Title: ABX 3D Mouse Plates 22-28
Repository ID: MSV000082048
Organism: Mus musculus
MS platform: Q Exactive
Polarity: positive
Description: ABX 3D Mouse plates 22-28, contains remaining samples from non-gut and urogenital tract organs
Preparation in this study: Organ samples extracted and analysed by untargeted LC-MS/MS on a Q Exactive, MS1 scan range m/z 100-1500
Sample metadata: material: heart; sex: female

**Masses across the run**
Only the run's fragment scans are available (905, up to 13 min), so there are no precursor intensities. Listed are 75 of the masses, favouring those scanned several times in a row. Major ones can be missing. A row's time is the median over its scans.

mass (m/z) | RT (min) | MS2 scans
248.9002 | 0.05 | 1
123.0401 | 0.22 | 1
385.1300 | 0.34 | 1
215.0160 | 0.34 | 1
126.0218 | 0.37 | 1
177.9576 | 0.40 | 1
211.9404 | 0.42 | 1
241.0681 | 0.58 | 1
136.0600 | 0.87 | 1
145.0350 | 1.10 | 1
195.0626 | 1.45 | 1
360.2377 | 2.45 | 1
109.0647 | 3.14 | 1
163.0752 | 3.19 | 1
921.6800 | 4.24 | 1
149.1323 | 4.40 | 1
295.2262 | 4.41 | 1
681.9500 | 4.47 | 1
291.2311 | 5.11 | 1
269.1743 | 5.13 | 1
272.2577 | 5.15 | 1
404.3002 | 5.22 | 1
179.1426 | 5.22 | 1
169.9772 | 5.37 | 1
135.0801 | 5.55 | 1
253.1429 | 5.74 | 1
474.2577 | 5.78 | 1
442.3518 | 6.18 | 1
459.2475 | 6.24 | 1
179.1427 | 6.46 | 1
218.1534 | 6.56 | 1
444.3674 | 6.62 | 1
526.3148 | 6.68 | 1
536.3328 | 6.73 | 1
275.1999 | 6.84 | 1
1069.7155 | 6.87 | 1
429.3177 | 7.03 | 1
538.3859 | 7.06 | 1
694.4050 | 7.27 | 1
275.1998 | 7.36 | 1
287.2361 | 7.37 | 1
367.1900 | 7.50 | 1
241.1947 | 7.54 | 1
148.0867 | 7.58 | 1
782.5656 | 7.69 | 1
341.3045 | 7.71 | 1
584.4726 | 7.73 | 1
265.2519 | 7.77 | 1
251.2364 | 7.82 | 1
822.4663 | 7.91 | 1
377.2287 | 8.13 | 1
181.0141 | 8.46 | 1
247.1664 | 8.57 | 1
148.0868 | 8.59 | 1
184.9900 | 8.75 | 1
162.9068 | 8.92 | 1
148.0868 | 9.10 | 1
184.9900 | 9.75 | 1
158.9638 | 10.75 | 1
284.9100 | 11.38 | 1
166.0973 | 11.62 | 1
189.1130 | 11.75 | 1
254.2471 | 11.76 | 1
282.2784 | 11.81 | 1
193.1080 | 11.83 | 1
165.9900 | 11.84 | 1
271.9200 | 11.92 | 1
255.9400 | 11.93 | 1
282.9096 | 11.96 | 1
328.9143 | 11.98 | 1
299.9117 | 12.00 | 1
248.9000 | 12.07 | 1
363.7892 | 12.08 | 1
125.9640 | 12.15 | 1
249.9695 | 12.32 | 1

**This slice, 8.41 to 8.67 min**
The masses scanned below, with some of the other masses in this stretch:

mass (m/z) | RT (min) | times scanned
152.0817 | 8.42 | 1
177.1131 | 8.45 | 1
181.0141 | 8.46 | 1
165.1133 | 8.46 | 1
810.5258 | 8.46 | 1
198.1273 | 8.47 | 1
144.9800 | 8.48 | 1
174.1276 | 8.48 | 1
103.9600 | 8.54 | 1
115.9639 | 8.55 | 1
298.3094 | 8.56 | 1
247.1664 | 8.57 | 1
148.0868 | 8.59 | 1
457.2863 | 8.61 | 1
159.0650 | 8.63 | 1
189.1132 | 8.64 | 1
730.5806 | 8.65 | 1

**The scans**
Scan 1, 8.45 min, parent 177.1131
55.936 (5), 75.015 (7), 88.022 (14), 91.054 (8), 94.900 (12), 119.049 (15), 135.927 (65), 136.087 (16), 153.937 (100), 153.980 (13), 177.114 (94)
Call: Best ion formula, uncertain: C9H13N4+. A better scan would help confirm this. Some main peaks are unassigned, so the spectrum may be mixed.

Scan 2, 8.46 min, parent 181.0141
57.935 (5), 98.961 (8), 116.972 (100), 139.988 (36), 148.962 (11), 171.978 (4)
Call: Reads as inorganic or metal-containing ion. Confidence 0.80.

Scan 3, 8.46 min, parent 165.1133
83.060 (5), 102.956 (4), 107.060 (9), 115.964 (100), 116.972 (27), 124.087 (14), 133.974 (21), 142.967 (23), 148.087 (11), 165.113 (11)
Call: Best ion formula, uncertain: C8H13N4+. Some main peaks are unassigned, so the spectrum may be mixed.

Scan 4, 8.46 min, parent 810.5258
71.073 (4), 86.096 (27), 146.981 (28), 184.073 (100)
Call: C44H77NO10P+; most likely C44H76NO10P as [M+H]+. No structure assigned. Confidence 0.89.
Assigned peaks: 86.096 C5H12N+ | 184.073 C5H15NO4P+
Possible structures (probability): CCCCCCCCCCCCCCCC(=O)OCC(COP(=O)([O-])OCC[N+](C)(C)C)OC(=O)CCCC=CCC1C=CC(=O)C1=CC1OC1CCCCC as [M+H]+: 0.04 | CCCCCC=CC=CC(=O)CCCCCCCC(=O)OC(COC(=O)CCCCCCCCc1oc(CCC)c(C)c1C)COP(=O)(O)OCC[N+](C)(C)C as [M+H]+: 0.03 | CCC=CCC(O)C=CC=CCCCCCCCC(=O)OC(COC(=O)CCCCCCCCc1oc(CCC)c(C)c1C)COP(=O)(O)OCC[N+](C)(C)C as [M+H]+: 0.03 | CCC=CCC(O)C=CC=CCCCCCCCC(=O)OCC(COP(=O)(O)OCC[N+](C)(C)C)OC(=O)CCCCCCCCc1oc(CCC)c(C)c1C as [M+H]+: 0.03 | other: 0.87

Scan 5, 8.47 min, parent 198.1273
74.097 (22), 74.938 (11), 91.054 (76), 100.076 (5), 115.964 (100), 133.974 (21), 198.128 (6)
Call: Composition C14H16N+; not identified further. Some main peaks are unassigned, so the spectrum may be mixed.

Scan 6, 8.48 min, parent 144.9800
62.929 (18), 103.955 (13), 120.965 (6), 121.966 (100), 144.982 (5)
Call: Reads as inorganic or metal-containing ion. Confidence 0.80.

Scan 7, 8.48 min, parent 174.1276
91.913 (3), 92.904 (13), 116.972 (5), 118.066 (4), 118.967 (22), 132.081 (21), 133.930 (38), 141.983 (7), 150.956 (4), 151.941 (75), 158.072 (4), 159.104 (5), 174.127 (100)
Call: Best ion formula, uncertain: C12H16N+. A better scan would help confirm this.

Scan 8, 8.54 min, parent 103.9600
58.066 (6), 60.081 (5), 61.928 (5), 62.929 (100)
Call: Reads as inorganic or metal-containing ion. A better scan would help confirm this. Confidence 0.78.

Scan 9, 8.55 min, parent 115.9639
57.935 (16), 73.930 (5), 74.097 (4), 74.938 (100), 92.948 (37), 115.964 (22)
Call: Reads as inorganic or metal-containing ion. Confidence 0.80.

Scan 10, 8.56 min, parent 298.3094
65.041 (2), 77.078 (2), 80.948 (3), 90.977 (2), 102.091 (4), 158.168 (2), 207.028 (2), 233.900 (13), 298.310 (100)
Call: Best ion formula, uncertain: C19H40NO+.

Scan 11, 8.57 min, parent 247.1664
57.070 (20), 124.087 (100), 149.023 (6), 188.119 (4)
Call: Best ion formula, uncertain: C12H19N6+. A better scan would help confirm this. Confidence 0.90.
Assigned peaks: 57.070 C4H9+ | 124.087 C6H10N3+

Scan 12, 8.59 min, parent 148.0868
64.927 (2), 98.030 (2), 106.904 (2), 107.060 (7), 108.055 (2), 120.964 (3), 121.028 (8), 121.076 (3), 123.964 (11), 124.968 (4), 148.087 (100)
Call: Best ion formula, uncertain: C8H10N3+.

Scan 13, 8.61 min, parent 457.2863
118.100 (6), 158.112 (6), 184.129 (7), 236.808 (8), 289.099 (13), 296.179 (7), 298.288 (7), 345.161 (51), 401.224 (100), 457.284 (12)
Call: Best ion formula, uncertain: C28H42O3P+. Confidence 0.71.
Assigned peaks: 289.099 C16H18O3P+ | 345.161 C20H26O3P+ | 401.224 C24H34O3P+ | 457.284 C28H42O3P+ (precursor)
Possible structures for C28H41O3P [M+H]+ (probability): CC(C)(C)c1cc(C(C)(C)C)c2op(O)oc3c(C(C)(C)C)cc(C(C)(C)C)cc3c2c1: 0.27 | other: 0.73

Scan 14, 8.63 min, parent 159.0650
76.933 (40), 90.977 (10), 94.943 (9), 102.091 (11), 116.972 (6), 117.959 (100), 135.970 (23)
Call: Reads as inorganic or metal-containing ion. Confidence 0.80.

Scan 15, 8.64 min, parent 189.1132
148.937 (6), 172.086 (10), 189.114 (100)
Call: C10H13N4+; most likely C10H12N4 as [M+H]+. No structure assigned. A better scan would help confirm this. Confidence 0.88.
Assigned peaks: 172.086 C10H10N3+ | 189.114 C10H13N4+ (precursor)

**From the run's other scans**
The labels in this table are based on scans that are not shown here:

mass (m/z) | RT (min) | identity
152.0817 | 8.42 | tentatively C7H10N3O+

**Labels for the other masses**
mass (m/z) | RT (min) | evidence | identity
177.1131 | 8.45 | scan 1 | tentatively C9H13N4+ (the spectrum may be mixed)
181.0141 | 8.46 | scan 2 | probably an inorganic or metal-containing ion
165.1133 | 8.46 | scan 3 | tentatively C8H13N4+ (the spectrum may be mixed)
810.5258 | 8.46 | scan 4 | probably C44H76NO10P [M+H]+
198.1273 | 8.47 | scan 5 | probably C14H16N+ (the spectrum may be mixed)
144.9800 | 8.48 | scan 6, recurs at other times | probably an inorganic or metal-containing ion (perhaps background, or a peak's tail)
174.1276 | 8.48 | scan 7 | tentatively C12H16N+
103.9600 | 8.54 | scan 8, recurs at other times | probably an inorganic or metal-containing ion (perhaps background, or a peak's tail)
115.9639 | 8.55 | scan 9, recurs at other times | probably an inorganic or metal-containing ion (perhaps background, or a peak's tail)
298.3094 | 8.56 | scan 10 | tentatively C19H40NO+
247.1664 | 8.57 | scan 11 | tentatively C12H19N6+
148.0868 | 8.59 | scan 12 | tentatively C8H10N3+
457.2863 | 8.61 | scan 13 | tentatively C28H42O3P+
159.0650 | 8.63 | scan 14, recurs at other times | probably an inorganic or metal-containing ion (perhaps background, or a peak's tail)
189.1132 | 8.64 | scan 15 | probably C10H12N4 [M+H]+
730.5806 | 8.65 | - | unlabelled